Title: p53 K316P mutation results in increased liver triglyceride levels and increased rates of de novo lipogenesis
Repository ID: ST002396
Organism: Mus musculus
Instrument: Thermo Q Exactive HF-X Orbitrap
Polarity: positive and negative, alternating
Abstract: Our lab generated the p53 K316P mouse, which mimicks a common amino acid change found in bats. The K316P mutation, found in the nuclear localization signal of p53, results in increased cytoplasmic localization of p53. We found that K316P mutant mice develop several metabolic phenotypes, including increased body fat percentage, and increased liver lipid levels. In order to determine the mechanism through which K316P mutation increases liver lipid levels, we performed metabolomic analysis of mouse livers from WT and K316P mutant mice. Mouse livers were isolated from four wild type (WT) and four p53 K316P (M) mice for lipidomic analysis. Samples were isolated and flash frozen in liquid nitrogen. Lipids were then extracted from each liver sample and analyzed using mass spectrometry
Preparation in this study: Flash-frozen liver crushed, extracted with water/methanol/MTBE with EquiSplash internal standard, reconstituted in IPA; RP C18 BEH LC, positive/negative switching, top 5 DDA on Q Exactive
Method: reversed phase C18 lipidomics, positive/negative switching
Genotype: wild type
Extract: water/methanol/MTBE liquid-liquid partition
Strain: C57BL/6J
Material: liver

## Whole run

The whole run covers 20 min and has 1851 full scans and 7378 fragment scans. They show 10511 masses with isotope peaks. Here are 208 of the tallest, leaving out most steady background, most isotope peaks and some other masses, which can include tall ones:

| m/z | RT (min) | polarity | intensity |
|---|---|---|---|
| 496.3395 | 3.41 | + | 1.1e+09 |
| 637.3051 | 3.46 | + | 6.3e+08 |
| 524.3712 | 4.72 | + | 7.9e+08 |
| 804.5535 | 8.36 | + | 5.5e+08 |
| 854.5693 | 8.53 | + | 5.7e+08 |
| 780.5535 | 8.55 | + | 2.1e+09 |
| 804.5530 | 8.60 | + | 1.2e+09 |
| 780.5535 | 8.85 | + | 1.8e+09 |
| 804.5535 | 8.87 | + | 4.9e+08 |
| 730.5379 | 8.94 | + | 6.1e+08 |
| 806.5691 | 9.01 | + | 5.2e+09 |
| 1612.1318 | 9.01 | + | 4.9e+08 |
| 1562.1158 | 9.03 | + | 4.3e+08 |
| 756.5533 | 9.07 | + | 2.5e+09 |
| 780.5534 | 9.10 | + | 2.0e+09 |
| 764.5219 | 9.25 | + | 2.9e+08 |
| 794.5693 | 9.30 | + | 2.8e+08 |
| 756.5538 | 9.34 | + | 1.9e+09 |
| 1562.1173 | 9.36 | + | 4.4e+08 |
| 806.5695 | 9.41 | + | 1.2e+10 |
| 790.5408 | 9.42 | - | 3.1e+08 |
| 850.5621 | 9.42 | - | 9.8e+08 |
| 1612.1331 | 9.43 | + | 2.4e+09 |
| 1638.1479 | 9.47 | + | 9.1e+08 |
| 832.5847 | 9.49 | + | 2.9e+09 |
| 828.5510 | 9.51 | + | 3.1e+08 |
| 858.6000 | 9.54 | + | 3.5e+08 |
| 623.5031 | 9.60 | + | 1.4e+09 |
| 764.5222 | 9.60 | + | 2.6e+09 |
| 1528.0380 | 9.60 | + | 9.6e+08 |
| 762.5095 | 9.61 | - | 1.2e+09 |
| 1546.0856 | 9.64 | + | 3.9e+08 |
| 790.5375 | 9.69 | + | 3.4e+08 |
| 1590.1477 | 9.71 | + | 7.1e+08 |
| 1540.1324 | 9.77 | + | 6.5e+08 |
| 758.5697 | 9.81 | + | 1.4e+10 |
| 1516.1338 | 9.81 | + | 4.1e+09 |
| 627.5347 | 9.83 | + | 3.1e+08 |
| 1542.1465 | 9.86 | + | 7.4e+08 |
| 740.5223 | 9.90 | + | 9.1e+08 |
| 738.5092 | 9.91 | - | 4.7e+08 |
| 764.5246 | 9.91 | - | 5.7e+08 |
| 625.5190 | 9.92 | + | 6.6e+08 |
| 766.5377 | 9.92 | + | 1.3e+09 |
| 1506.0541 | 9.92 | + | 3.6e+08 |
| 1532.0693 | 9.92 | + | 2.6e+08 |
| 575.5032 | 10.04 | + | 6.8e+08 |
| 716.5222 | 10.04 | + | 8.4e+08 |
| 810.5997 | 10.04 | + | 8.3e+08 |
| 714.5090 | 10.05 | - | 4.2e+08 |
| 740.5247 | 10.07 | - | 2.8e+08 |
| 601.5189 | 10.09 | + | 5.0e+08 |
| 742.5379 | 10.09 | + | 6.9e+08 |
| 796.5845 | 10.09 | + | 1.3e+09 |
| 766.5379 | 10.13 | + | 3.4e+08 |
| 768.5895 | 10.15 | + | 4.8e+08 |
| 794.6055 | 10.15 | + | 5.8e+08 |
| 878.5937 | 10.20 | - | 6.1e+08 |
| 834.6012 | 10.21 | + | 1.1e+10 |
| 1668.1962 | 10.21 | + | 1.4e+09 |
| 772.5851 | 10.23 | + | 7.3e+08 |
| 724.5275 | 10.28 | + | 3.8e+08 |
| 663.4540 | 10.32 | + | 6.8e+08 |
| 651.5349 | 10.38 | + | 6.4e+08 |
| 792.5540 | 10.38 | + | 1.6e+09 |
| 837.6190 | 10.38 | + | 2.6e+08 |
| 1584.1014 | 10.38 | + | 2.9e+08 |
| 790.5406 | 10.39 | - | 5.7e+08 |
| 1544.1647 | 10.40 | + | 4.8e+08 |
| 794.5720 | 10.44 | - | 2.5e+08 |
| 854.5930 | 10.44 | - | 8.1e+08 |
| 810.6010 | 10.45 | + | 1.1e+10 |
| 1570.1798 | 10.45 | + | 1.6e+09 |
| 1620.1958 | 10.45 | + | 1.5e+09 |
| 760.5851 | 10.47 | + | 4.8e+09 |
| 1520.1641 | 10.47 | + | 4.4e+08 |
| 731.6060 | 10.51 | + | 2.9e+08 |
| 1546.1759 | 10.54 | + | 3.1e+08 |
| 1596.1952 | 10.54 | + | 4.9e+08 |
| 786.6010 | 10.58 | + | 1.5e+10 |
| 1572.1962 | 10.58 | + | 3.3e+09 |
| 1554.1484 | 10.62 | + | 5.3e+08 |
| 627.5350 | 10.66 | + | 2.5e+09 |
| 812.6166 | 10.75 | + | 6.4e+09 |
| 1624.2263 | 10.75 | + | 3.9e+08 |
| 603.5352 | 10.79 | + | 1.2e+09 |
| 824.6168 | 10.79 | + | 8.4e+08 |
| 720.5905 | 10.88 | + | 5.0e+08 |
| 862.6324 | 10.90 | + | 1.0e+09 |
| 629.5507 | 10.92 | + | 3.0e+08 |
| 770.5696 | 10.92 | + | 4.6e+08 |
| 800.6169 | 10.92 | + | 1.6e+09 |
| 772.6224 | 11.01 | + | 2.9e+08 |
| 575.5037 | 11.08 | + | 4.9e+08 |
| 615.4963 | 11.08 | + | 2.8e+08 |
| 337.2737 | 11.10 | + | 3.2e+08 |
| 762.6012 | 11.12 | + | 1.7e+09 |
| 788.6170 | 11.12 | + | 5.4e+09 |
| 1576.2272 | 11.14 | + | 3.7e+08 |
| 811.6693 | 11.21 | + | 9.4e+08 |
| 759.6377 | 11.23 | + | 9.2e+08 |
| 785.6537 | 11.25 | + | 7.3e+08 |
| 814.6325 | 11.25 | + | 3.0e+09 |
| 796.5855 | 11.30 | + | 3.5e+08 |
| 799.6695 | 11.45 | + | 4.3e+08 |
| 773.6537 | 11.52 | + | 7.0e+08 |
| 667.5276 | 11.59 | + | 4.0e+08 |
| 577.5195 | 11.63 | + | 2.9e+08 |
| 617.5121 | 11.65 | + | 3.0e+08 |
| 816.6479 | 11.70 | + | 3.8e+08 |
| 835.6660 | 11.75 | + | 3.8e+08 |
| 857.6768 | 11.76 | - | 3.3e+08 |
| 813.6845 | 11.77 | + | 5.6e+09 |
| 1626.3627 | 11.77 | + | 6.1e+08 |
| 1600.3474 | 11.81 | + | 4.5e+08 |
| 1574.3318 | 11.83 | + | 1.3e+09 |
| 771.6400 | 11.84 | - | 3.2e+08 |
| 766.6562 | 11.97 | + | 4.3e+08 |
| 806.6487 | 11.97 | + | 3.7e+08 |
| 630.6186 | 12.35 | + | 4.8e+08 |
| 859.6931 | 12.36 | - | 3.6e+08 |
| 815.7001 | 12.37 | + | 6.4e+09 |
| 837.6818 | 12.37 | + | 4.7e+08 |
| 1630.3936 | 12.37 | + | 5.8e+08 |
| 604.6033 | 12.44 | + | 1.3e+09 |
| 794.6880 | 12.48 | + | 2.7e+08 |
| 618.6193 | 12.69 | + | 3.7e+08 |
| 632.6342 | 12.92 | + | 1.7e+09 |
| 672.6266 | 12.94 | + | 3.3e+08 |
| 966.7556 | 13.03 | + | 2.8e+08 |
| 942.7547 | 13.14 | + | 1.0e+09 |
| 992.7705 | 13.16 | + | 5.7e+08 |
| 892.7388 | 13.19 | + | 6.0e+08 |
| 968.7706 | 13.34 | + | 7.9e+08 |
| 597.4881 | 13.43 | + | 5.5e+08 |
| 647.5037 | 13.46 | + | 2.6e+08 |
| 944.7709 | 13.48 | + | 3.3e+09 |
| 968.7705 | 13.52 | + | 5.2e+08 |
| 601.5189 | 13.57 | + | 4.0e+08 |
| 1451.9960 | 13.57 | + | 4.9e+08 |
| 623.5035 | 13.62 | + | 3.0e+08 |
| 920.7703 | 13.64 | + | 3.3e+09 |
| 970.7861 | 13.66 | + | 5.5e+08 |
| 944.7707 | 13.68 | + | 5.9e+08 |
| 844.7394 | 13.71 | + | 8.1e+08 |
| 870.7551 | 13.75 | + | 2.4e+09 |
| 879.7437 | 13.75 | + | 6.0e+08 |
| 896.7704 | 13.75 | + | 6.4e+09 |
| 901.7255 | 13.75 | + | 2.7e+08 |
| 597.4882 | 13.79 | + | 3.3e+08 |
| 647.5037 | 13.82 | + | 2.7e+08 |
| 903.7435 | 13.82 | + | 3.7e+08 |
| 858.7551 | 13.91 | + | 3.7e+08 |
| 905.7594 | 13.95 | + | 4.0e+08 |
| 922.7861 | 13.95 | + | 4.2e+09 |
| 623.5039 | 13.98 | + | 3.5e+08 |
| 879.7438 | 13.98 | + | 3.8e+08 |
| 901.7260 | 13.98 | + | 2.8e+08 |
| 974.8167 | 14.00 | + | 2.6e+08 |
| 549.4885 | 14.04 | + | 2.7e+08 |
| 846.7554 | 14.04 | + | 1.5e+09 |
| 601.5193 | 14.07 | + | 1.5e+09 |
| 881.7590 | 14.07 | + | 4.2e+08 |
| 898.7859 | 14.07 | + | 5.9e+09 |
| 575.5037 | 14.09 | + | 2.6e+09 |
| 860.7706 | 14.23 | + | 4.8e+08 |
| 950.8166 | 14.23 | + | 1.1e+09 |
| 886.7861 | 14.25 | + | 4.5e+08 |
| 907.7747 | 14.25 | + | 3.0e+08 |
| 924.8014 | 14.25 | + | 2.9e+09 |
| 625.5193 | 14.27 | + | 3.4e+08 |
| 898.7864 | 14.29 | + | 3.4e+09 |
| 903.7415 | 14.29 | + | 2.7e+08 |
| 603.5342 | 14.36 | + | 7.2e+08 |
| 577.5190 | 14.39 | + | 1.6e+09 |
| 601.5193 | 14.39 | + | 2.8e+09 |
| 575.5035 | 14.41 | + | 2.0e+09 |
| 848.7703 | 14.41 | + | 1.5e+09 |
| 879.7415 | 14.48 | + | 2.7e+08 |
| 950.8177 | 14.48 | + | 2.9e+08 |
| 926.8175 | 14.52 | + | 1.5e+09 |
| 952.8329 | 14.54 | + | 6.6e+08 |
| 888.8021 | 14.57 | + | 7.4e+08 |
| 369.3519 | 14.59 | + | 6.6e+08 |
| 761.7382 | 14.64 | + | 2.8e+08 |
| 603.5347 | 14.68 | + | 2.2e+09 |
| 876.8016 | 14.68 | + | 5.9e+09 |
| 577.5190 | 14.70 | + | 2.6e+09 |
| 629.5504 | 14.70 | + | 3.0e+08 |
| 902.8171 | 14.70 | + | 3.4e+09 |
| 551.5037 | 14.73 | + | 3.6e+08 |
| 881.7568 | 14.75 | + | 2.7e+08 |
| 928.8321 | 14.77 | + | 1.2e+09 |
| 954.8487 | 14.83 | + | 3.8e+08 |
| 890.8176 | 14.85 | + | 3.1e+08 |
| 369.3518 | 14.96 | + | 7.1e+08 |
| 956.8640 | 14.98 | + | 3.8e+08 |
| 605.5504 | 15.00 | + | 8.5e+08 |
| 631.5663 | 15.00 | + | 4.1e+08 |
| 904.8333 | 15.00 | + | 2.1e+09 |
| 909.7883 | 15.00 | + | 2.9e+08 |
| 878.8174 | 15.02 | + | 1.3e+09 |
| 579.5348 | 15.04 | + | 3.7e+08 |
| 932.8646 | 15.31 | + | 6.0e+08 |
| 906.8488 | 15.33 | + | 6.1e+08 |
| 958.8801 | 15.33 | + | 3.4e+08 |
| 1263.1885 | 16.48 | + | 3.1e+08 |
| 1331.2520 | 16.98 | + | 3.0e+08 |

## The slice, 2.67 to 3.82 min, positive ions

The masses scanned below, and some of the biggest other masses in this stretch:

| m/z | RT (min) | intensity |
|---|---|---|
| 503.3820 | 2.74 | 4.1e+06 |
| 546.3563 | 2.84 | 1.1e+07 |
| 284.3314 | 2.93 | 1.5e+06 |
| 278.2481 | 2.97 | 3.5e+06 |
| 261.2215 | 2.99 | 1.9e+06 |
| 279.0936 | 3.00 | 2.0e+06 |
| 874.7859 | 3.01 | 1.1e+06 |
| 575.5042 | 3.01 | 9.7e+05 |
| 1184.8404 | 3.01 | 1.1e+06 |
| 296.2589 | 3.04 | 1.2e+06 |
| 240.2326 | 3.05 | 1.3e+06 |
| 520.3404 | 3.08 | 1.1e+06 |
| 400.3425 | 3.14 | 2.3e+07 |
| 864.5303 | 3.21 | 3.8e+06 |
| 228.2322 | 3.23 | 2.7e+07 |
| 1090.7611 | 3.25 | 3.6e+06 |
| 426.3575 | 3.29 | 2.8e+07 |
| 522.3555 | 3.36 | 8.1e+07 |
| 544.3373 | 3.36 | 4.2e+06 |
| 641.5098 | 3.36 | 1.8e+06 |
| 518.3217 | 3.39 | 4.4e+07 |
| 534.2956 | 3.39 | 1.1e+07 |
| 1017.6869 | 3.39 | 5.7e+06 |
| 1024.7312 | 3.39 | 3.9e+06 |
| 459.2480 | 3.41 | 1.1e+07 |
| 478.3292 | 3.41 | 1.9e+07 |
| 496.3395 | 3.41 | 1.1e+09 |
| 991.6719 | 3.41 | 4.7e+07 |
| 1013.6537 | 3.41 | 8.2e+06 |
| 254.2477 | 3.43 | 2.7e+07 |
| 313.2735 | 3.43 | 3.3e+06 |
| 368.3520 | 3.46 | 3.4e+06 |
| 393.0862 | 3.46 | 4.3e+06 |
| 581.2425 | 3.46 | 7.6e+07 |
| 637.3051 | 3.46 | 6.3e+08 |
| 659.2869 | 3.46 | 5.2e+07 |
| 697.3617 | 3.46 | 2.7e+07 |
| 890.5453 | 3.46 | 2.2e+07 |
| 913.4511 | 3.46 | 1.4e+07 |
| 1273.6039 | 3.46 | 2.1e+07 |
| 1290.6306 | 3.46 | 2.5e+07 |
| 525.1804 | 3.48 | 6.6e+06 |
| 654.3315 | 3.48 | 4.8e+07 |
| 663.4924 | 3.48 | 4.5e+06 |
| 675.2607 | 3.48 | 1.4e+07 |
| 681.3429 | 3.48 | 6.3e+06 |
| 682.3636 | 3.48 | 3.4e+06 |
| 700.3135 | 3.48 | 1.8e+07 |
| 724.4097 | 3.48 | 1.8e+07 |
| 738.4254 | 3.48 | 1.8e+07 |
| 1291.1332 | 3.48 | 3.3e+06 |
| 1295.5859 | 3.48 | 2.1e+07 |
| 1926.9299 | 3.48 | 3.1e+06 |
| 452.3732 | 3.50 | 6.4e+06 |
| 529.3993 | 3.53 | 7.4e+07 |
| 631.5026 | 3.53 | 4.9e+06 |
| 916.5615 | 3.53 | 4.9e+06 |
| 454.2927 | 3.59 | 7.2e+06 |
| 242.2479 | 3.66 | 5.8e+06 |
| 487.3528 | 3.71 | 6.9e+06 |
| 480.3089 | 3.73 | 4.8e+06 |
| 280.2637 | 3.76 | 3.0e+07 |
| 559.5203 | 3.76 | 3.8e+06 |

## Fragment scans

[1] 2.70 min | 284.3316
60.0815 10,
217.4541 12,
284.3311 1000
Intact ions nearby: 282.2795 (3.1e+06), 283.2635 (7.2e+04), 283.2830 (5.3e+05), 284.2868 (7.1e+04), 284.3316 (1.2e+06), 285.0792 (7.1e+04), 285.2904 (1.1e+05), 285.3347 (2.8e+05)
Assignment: Composition C19H42N+; not identified further. A better scan would help confirm this.

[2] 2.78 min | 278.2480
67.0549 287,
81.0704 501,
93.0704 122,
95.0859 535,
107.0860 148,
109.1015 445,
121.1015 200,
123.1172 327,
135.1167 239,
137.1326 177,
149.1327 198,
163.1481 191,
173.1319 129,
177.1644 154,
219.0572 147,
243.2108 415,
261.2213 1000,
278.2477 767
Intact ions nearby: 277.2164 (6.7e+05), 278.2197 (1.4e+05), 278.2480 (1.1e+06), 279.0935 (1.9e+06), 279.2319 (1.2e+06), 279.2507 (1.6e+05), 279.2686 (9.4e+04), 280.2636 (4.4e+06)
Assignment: Composition C18H32NO+; not identified further.
Peak assignments:
- 67.0549 C5H7+
- 81.0704 C6H9+
- 93.0704 C7H9+
- 95.0859 C7H11+
- 107.0860 C8H11+
- 109.1015 C8H13+
- 121.1015 C9H13+
- 123.1172 C9H15+
- 135.1167 C10H15+
- 137.1326 C10H17+
- 149.1327 C11H17+
- 163.1481 C12H19+
- 177.1644 C13H21+
- 243.2108 C18H27+ (H2O + NH3 lost)
- 261.2213 C18H29O+ (NH3 lost)
- 278.2477 C18H32NO+ precursor

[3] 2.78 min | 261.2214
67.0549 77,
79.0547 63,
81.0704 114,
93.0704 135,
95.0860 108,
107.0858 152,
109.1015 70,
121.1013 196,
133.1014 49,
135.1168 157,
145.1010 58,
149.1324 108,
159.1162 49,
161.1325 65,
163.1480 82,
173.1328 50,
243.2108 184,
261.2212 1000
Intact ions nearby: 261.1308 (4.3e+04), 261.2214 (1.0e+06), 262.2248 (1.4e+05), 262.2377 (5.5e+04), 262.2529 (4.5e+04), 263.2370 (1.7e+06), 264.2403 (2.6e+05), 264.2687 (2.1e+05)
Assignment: Comes out with scan 2, which has this ion among its fragments, so it may be a piece formed before the scan. Going by this scan only: Composition C18H29O+; not identified further.
Peak assignments:
- 67.0549 C5H7+
- 79.0547 C6H7+
- 81.0704 C6H9+
- 93.0704 C7H9+
- 95.0860 C7H11+
- 107.0858 C8H11+
- 109.1015 C8H13+
- 121.1013 C9H13+
- 133.1014 C10H13+
- 135.1168 C10H15+
- 145.1010 C11H13+
- 149.1324 C11H17+
- 161.1325 C12H17+
- 163.1480 C12H19+ (C6H10O lost)
- 173.1328 C13H17+ (C5H12O lost)
- 243.2108 C18H27+ (H2O lost)
- 261.2212 C18H29O+ precursor

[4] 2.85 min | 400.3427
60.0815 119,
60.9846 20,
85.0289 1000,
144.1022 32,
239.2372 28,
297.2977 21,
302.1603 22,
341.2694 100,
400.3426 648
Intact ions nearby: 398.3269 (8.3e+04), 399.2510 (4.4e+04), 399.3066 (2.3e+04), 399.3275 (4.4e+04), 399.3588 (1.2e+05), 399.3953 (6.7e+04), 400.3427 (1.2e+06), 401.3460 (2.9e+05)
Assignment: Composition C23H46NO4+; not identified further.
Peak assignments:
- 60.0815 C3H10N+
- 85.0289 C4H5O2+
- 341.2694 C20H37O4+ (C3H9N lost)
- 400.3426 C23H46NO4+ precursor

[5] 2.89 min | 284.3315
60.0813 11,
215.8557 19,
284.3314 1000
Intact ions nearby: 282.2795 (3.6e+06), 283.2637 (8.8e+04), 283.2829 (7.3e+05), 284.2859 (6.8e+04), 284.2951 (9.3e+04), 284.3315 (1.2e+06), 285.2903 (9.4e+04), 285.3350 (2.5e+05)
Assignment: Tentative composition C19H42N+. A better scan would help confirm this.

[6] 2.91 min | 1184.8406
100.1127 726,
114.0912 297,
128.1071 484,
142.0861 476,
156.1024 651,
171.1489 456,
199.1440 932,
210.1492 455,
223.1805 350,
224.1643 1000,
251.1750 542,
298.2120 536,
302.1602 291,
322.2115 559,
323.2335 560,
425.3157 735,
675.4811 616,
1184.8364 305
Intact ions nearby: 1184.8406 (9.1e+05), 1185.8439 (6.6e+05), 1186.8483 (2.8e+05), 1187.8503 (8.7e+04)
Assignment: Composition C62H110N11O11+; not identified further.
Peak assignments:
- 100.1127 C6H14N+
- 114.0912 C6H12NO+
- 128.1071 C7H14NO+
- 142.0861 C7H12NO2+
- 156.1024 C8H14NO2+
- 171.1489 C9H19N2O+
- 199.1440 C10H19N2O2+
- 210.1492 C12H20NO2+
- 223.1805 C13H23N2O+
- 251.1750 C12H21N5O+•
- 298.2120 C11H24N9O+
- 302.1602 C14H24NO6+
- 322.2115 C13H24N9O+
- 323.2335 C18H31N2O3+
- 1184.8364 C62H110N11O11+ precursor

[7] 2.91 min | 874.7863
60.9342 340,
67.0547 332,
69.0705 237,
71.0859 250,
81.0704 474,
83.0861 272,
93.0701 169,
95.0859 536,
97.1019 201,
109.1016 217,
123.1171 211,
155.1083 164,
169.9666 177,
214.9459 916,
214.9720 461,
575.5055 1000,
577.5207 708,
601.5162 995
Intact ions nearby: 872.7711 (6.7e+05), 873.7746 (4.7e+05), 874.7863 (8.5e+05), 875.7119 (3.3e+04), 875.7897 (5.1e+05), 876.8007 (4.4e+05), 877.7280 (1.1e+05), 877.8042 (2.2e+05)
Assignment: Tentative composition C55H104NO6+.
Peak assignments:
- 67.0547 C5H7+
- 69.0705 C5H9+
- 71.0859 C5H11+
- 81.0704 C6H9+
- 83.0861 C6H11+
- 93.0701 C7H9+
- 95.0859 C7H11+
- 97.1019 C7H13+
- 109.1016 C8H13+
- 123.1171 C9H15+
- 575.5055 C37H67O4+
- 577.5207 C37H69O4+

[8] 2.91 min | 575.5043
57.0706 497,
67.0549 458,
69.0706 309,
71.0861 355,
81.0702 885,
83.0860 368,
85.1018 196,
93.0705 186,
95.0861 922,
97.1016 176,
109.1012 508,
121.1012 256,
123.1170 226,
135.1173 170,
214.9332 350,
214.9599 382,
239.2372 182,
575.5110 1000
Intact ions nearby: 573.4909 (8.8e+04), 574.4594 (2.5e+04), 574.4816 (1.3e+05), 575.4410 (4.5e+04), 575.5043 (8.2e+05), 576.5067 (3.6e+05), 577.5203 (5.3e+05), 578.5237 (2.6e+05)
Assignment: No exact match. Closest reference: DG 34:1 ([M+H-H2O]+ 577.5190), shifted by -2.0157 (-H2). Ion formula C37H67O4+. The formula is firmer than the structure.
Peak assignments:
- 57.0706 C4H9+
- 67.0549 C5H7+
- 69.0706 C5H9+
- 71.0861 C5H11+
- 81.0702 C6H9+
- 83.0860 C6H11+
- 85.1018 C6H13+
- 93.0705 C7H9+
- 95.0861 C7H11+
- 97.1016 C7H13+
- 109.1012 C8H13+
- 121.1012 C9H13+
- 123.1170 C9H15+
- 135.1173 C10H15+
- 239.2372 C16H31O+
- 575.5110 C37H67O4+ precursor

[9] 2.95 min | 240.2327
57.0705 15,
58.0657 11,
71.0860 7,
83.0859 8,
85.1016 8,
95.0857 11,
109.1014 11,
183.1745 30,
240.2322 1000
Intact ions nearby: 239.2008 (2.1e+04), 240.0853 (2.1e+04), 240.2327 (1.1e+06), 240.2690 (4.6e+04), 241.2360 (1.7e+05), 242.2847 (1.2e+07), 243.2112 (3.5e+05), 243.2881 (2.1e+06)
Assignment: Composition C15H30NO+; not identified further.
Peak assignments:
- 57.0705 C4H9+
- 58.0657 C3H8N+
- 71.0860 C5H11+
- 83.0859 C6H11+
- 85.1016 C6H13+
- 95.0857 C7H11+
- 109.1014 C8H13+
- 183.1745 C12H23O+ (C3H7N lost)
- 240.2322 C15H30NO+ precursor

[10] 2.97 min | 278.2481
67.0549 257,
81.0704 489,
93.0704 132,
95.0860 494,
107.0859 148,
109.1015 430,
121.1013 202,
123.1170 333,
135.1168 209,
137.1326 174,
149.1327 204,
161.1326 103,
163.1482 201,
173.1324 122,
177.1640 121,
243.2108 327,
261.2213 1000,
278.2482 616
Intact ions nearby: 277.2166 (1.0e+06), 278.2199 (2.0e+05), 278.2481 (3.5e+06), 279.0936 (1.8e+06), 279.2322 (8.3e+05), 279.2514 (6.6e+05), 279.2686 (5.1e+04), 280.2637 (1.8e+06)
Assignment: Composition C18H32NO+; not identified further.
Peak assignments:
- 67.0549 C5H7+
- 81.0704 C6H9+
- 93.0704 C7H9+
- 95.0860 C7H11+
- 107.0859 C8H11+
- 109.1015 C8H13+
- 121.1013 C9H13+
- 123.1170 C9H15+
- 135.1168 C10H15+
- 137.1326 C10H17+
- 149.1327 C11H17+
- 161.1326 C12H17+
- 163.1482 C12H19+
- 177.1640 C13H21+
- 243.2108 C18H27+ (H2O + NH3 lost)
- 261.2213 C18H29O+ (NH3 lost)
- 278.2482 C18H32NO+ precursor

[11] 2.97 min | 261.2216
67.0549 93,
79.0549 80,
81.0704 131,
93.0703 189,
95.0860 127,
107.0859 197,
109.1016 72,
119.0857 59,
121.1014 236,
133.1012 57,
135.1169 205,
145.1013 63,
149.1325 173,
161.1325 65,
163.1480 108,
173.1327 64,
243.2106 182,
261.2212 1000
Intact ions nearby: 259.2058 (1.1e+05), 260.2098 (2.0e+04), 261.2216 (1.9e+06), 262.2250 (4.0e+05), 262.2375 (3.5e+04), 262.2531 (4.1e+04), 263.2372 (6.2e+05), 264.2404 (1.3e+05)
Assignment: Comes out with scan 2, which has this ion among its fragments, so it may be a piece formed before the scan. Without that clue: Composition C18H29O+; not identified further.
Peak assignments:
- 67.0549 C5H7+
- 79.0549 C6H7+
- 81.0704 C6H9+
- 93.0703 C7H9+
- 95.0860 C7H11+
- 107.0859 C8H11+
- 109.1016 C8H13+
- 119.0857 C9H11+
- 121.1014 C9H13+
- 133.1012 C10H13+
- 135.1169 C10H15+
- 145.1013 C11H13+
- 149.1325 C11H17+
- 161.1325 C12H17+
- 163.1480 C12H19+ (C6H10O lost)
- 173.1327 C13H17+ (C5H12O lost)
- 243.2106 C18H27+ (H2O lost)
- 261.2212 C18H29O+ precursor

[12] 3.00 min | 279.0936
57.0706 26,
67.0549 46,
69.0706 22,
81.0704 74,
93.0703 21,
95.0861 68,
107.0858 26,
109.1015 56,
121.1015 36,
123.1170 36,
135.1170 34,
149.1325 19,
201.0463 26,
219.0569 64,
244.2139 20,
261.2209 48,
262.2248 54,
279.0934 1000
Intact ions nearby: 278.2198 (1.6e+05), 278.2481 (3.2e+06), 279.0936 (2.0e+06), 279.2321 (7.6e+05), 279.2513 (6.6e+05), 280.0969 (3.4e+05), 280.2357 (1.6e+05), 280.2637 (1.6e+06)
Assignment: Composition C18H16OP+; not identified further.

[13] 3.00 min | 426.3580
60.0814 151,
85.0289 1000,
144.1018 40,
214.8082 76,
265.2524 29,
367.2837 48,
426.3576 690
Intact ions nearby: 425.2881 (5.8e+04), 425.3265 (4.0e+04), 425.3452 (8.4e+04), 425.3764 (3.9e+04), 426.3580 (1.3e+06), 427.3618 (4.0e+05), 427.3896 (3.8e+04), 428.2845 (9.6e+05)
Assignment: Composition C25H48NO4+; not identified further.
Peak assignments:
- 60.0814 C3H10N+
- 85.0289 C4H5O2+
- 144.1018 C7H14NO2+
- 426.3576 C25H48NO4+ precursor

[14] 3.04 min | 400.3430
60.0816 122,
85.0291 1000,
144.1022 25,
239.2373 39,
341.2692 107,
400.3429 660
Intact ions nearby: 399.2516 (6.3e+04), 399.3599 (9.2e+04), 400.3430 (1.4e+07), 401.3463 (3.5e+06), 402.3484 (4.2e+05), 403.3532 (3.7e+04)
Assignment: Composition C23H46NO4+; not identified further.
Peak assignments:
- 60.0816 C3H10N+
- 85.0291 C4H5O2+
- 341.2692 C20H37O4+ (C3H9N lost)
- 400.3429 C23H46NO4+ precursor

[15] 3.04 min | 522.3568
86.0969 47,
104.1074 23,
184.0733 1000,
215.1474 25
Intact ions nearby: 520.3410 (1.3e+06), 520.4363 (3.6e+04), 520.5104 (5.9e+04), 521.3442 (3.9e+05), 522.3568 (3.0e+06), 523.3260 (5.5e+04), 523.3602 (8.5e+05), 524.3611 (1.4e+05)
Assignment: [M+H]+ of LPC 18:1, C26H52NO7P (rule-based lipid annotation). Double-bond position and branching are not determined.
Peak assignments:
- 86.0969 C5H12N+
- 184.0733 C5H15NO4P+

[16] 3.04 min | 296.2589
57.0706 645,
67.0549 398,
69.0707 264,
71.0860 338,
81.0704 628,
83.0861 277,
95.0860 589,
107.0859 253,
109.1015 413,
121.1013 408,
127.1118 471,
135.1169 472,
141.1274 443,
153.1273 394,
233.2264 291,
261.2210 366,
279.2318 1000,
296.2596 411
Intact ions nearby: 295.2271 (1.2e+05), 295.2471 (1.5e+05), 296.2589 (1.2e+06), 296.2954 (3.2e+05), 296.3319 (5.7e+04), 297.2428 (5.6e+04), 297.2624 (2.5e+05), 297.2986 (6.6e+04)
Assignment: Composition C18H34NO2+; not identified further.
Peak assignments:
- 57.0706 C4H9+
- 67.0549 C5H7+
- 69.0707 C5H9+
- 71.0860 C5H11+
- 81.0704 C6H9+
- 83.0861 C6H11+
- 95.0860 C7H11+
- 107.0859 C8H11+
- 109.1015 C8H13+
- 121.1013 C9H13+
- 127.1118 C8H15O+
- 135.1169 C10H15+
- 141.1274 C9H17O+
- 153.1273 C10H17O+
- 233.2264 C17H29+ (CH5NO2 lost)
- 279.2318 C18H31O2+ (NH3 lost)
- 296.2596 C18H34NO2+ precursor

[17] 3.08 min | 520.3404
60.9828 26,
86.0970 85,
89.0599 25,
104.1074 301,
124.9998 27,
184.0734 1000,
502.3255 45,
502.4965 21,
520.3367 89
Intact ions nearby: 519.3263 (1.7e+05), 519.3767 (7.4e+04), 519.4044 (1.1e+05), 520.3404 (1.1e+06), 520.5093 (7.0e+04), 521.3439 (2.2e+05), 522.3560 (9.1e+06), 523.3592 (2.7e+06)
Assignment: Lipid: LPC 18:2 (C26H50NO7P, [M+H]+). The chain is known only by its carbons and double bonds.
Peak assignments:
- 86.0970 C5H12N+
- 104.1074 C5H14NO+
- 184.0734 C5H15NO4P+
- 520.3367 C26H51NO7P+ precursor

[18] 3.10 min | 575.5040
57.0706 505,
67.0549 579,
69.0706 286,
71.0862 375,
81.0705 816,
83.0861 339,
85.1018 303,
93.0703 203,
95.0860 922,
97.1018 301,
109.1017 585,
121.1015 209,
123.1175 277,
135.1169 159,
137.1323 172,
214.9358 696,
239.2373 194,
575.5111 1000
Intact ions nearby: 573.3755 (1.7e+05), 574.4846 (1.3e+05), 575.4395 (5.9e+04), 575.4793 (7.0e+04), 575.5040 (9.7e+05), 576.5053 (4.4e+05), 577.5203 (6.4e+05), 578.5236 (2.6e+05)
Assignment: Small ions: 137.1323 C10H17+, 135.1169 C10H15+, 123.1175 C9H15+, 121.1015 C9H13+, 109.1017 C8H13+, 97.1018 C7H13+, 95.0860 C7H11+, 93.0703 C7H9+, 85.1018 C6H13+, 83.0861 C6H11+, 81.0705 C6H9+, 71.0862 C5H11+, 69.0706 C5H9+, 67.0549 C5H7+, 57.0706 C4H9+. Formula: undetermined. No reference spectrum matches.

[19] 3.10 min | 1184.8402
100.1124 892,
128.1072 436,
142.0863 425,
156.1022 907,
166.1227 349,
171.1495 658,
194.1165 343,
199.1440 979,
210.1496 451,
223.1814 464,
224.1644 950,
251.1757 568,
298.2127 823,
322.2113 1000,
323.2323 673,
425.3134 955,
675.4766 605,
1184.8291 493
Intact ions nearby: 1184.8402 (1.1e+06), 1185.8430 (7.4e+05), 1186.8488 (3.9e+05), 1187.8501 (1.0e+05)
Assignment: Tentatively CC=CCC(C)C=C1C(=O)NC(CC)C(=O)N(C)CC(=O)N(C)C(CC(C)C)C(=O)NC(C(C)C)C(=O)N(C)C(CC(C)C)C(=O)NC(C)C(=O)NC(C)C(=O)N(C)C(CC(C)C)C(=O)N(C)C(CC(C)C)C(=O)N(C)C(C(C)C)C(=O)N1C or a related isomer (C62H109N11O11, [M+H]+).
Peak assignments:
- 100.1124 C6H14N+
- 128.1072 C7H14NO+
- 142.0863 C7H12NO2+
- 156.1022 C8H14NO2+
- 166.1227 C10H16NO+
- 171.1495 C9H19N2O+
- 199.1440 C10H19N2O2+
- 210.1496 C12H20NO2+
- 223.1814 C13H23N2O+
- 224.1644 C13H22NO2+
- 251.1757 C14H23N2O2+
- 298.2127 C15H28N3O3+
- 322.2113 C13H24N9O+
- 323.2323 C14H27N8O+
- 1184.8291 C62H110N11O11+ precursor
Chance of each structure:
- CC=CCC(C)C=C1C(=O)NC(CC)C(=O)N(C)CC(=O)N(C)C(CC(C)C)C(=O)NC(C(C)C)C(=O)N(C)C(CC(C)C)C(=O)NC(C)C(=O)NC(C)C(=O)N(C)C(CC(C)C)C(=O)N(C)C(CC(C)C)C(=O)N(C)C(C(C)C)C(=O)N1C as [M+H]+, p=0.21
- CC=CCC(C)C1CC(C)C2C(=O)N(C)C1C(=O)NC(CC)C(=O)N(C)CC(=O)N(C)C(CC(C)C)C(=O)NC(C(C)C)C(=O)N(C)C(CC(C)C)C(=O)NC(C)C(=O)NC(C)C(=O)N(C)C(CC(C)C)C(=O)N(C)C(CC(C)C)C(=O)N2C as [M+H]+, p=0.05
- Isocyclosporin A, CC=CCC(C)C1OC(=O)C(C(C)C)N(C)C(=O)C(CC(C)C)N(C)C(=O)C(CC(C)C)N(C)C(=O)C(C)NC(=O)C(C)NC(=O)C(CC(C)C)N(C)C(=O)C(C(C)C)NC(=O)C(CC(C)C)N(C)C(=O)CN(C)C(=O)C(CC)NC(=O)C1NC as [M+H-H2O]+, p=0.03
- other, p=0.71

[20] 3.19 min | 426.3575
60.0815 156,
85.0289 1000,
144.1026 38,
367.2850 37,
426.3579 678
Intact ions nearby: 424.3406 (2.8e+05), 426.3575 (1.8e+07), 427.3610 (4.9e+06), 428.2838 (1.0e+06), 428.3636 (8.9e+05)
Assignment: Composition C25H48NO4+; not identified further.
Peak assignments:
- 60.0815 C3H10N+
- 85.0289 C4H5O2+
- 426.3579 C25H48NO4+ precursor

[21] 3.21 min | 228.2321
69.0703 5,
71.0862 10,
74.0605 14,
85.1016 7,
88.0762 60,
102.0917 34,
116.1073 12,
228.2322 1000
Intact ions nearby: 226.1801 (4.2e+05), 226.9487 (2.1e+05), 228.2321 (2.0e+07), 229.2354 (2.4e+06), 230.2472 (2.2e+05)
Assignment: Composition C14H30NO+; not identified further.
Peak assignments:
- 69.0703 C5H9+
- 71.0862 C5H11+
- 74.0605 C3H8NO+
- 85.1016 C6H13+
- 88.0762 C4H10NO+
- 102.0917 C5H12NO+
- 116.1073 C6H14NO+
- 228.2322 C14H30NO+ precursor

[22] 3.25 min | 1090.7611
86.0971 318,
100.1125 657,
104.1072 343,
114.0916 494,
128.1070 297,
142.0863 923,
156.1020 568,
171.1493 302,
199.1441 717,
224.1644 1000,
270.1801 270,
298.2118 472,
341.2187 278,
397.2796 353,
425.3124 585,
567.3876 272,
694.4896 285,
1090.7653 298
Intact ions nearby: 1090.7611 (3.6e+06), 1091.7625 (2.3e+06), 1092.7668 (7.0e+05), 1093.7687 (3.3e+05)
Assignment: Ion C55H100N11O11+, likely [M+H]+ of C55H99N11O11; structure open.
Peak assignments:
- 86.0971 C5H12N+
- 100.1125 C6H14N+
- 104.1072 C5H14NO+
- 114.0916 C6H12NO+
- 128.1070 C7H14NO+
- 142.0863 C7H12NO2+
- 156.1020 C8H14NO2+
- 171.1493 C9H19N2O+
- 199.1441 C10H19N2O2+
- 270.1801 C9H20N9O+
- 298.2118 C11H24N9O+
- 1090.7653 C55H100N11O11+ precursor
Chance of each structure for C55H99N11O11 [M+H]+:
- CCC1NC(=O)CN(C)C(=O)C(C(C)C)N(C)C(=O)C(CC(C)C)N(C)C(=O)C(CC(C)C)N(C)C(=O)C(C)NC(=O)C(C)NC(=O)C(CC(C)C)N(C)C(=O)C(C(C)C)NC(=O)C(CC(C)C)N(C)C(=O)CN(C)C1=O, p=0.17
- other, p=0.83

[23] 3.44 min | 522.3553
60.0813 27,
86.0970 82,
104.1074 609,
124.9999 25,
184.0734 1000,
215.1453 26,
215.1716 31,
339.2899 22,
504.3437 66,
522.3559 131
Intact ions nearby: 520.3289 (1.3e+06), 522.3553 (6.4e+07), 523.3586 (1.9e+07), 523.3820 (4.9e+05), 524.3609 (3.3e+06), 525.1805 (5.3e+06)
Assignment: Lipid: LPC 18:1 (C26H52NO7P, [M+H]+). Double-bond position and branching are not determined.
Peak assignments:
- 86.0970 C5H12N+
- 104.1074 C5H14NO+
- 184.0734 C5H15NO4P+
- 522.3559 C26H53NO7P+ precursor

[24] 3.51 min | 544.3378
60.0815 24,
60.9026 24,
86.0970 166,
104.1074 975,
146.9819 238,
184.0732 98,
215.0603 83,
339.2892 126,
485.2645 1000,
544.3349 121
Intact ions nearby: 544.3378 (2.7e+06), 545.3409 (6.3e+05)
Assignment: This mass peaks at the same time as that of scan 15, and the two masses fit one molecule, C26H52NO7P, as [M+H]+ there and [M+Na]+ here. [M+Na]+ of LPC 18:1, C26H52NO7P; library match, given at the level the spectrum supports. The chain is known only by its carbons and double bonds.
Peak assignments:
- 86.0970 C5H12N+
- 104.1074 C5H14NO+
- 146.9819 C2H5NaO4P+
- 485.2645 C23H43NaO7P+ (C3H9N lost)
- 544.3349 C26H52NNaO7P+ precursor

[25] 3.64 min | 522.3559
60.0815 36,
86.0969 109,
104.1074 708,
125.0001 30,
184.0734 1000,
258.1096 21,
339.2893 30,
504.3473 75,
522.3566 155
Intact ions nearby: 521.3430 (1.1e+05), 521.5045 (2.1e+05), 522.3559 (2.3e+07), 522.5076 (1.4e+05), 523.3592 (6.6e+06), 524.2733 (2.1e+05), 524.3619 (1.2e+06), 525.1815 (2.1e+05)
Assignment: [M+H]+ of LPC 18:1, C26H52NO7P (rule-based lipid annotation). Double-bond position and branching are not determined.
Peak assignments:
- 86.0969 C5H12N+
- 104.1074 C5H14NO+
- 184.0734 C5H15NO4P+
- 504.3473 C26H51NO6P+ (H2O lost)
- 522.3566 C26H53NO7P+ precursor

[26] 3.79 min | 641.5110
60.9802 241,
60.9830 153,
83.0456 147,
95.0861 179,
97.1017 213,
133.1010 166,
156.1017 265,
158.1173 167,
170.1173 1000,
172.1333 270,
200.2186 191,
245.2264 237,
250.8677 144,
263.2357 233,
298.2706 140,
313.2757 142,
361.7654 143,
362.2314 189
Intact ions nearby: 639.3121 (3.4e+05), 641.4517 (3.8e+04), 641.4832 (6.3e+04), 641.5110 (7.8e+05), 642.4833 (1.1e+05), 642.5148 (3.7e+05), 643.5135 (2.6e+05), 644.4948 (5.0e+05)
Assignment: Small ions: 133.1010 C10H13+, 97.1017 C7H13+, 95.0861 C7H11+. Formula: undetermined. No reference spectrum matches.

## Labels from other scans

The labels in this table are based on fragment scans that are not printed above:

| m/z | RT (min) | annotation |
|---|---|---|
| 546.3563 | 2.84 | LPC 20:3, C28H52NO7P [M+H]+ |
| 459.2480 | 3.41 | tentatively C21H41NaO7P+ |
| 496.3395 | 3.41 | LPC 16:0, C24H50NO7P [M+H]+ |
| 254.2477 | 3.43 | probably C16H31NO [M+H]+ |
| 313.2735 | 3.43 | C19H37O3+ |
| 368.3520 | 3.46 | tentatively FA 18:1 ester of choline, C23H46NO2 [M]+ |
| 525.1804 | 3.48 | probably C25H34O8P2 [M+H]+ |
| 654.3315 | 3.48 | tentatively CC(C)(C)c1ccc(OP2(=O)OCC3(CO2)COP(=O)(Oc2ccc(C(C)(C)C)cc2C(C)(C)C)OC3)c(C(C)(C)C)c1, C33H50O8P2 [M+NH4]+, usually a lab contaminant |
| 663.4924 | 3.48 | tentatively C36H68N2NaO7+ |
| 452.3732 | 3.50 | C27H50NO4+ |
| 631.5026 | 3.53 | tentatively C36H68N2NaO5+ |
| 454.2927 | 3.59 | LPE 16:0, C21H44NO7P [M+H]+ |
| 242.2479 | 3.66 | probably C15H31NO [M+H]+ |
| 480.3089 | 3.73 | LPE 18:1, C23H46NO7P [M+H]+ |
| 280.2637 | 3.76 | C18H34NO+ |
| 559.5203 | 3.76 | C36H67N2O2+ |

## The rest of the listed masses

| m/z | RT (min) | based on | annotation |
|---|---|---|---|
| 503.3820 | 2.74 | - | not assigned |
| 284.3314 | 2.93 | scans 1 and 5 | probably C19H42N+ |
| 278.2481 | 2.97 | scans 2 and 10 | C18H32NO+ |
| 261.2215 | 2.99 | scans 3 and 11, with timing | C18H29O+, probably an in-source fragment of the molecule that gives 278.2481 (C18H32NO+) |
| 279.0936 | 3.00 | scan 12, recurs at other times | probably C18H16OP+ (perhaps background, or a peak's tail) |
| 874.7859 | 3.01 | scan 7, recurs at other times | tentatively C55H104NO6+ (perhaps background, or a peak's tail) |
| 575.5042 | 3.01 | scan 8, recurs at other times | C37H67O4+ (perhaps background, or a peak's tail) |
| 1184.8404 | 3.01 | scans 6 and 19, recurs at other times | tentatively CC=CCC(C)C=C1C(=O)NC(CC)C(=O)N(C)CC(=O)N(C)C(CC(C)C)C(=O)NC(C(C)C)C(=O)N(C)C(CC(C)C)C(=O)NC(C)C(=O)NC(C)C(=O)N(C)C(CC(C)C)C(=O)N(C)C(CC(C)C)C(=O)N(C)C(C(C)C)C(=O)N1C or an isomer, C62H109N11O11 [M+H]+ (perhaps background, or a peak's tail) |
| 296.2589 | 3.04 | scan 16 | C18H34NO2+ |
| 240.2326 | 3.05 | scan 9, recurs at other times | C15H30NO+ (perhaps background, or a peak's tail) |
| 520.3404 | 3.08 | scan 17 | LPC 18:2, C26H50NO7P [M+H]+ |
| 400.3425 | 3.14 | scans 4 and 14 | C23H46NO4+ |
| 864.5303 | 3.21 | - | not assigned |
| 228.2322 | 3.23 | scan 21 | C14H30NO+ |
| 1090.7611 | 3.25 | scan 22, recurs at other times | probably C55H99N11O11 [M+H]+ (perhaps background, or a peak's tail) |
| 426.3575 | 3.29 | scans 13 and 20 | C25H48NO4+ |
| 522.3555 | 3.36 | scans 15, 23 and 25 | LPC 18:1, C26H52NO7P [M+H]+ |
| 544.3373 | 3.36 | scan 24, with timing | probably [M+Na]+ of the molecule that gives 522.3555 (LPC 18:1) |
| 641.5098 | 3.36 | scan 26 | not assigned |
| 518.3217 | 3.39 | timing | probably [M+Na]+ of the molecule that gives 496.3395 (LPC 16:0) |
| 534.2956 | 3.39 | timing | probably [M+K]+ of the molecule that gives 496.3395 (LPC 16:0) |
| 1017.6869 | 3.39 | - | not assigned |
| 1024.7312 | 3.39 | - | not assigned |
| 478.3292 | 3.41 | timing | probably [M+H-H2O]+ of the molecule that gives 496.3395 (LPC 16:0) |
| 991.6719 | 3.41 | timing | probably [2M+H]+ of the molecule that gives 496.3395 (LPC 16:0) |
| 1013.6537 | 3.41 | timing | probably [2M+Na]+ of the molecule that gives 496.3395 (LPC 16:0) |
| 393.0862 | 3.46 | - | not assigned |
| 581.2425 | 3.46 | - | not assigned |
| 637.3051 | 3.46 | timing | probably [M+H]+ of the molecule that gives 654.3315 (C33H50O8P2), usually a lab contaminant |
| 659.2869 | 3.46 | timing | probably [M+Na]+ of the molecule that gives 654.3315 (C33H50O8P2), usually a lab contaminant |
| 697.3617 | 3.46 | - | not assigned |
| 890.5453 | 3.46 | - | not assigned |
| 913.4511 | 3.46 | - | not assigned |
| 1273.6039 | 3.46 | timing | probably [2M+H]+ of the molecule that gives 654.3315 (C33H50O8P2), usually a lab contaminant |
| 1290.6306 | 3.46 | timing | probably [2M+NH4]+ of the molecule that gives 654.3315 (C33H50O8P2), usually a lab contaminant |
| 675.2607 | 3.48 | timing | probably [M+K]+ of the molecule that gives 654.3315 (C33H50O8P2), usually a lab contaminant |
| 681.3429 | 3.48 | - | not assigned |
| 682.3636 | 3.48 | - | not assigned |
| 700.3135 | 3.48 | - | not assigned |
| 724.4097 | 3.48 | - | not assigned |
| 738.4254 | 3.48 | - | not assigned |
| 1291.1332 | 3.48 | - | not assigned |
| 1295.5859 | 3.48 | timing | probably [2M+Na]+ of the molecule that gives 654.3315 (C33H50O8P2), usually a lab contaminant |
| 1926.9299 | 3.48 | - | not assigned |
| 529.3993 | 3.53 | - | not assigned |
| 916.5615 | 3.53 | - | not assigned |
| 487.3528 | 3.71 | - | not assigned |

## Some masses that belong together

- At 3.36 min, 2 masses probably come from one molecule, LPC 18:1 (C26H52NO7P): 522.3555 [M+H]+ and 544.3373 [M+Na]+.
- At 3.41 min, 6 masses probably come from one molecule, LPC 16:0 (C24H50NO7P): 496.3395 [M+H]+, 518.3217 [M+Na]+, 534.2956 [M+K]+, 478.3292 [M+H-H2O]+, 991.6719 [2M+H]+ and 1013.6537 [2M+Na]+.
- At 3.48 min, 7 masses probably come from one molecule, tentatively CC(C)(C)c1ccc(OP2(=O)OCC3(CO2)COP(=O)(Oc2ccc(C(C)(C)C)cc2C(C)(C)C)OC3)c(C(C)(C)C)c1 (C33H50O8P2), usually a lab contaminant: 654.3315 [M+NH4]+, 637.3051 [M+H]+, 659.2869 [M+Na]+, 675.2607 [M+K]+, 1273.6039 [2M+H]+, 1295.5859 [2M+Na]+ and 1290.6306 [2M+NH4]+.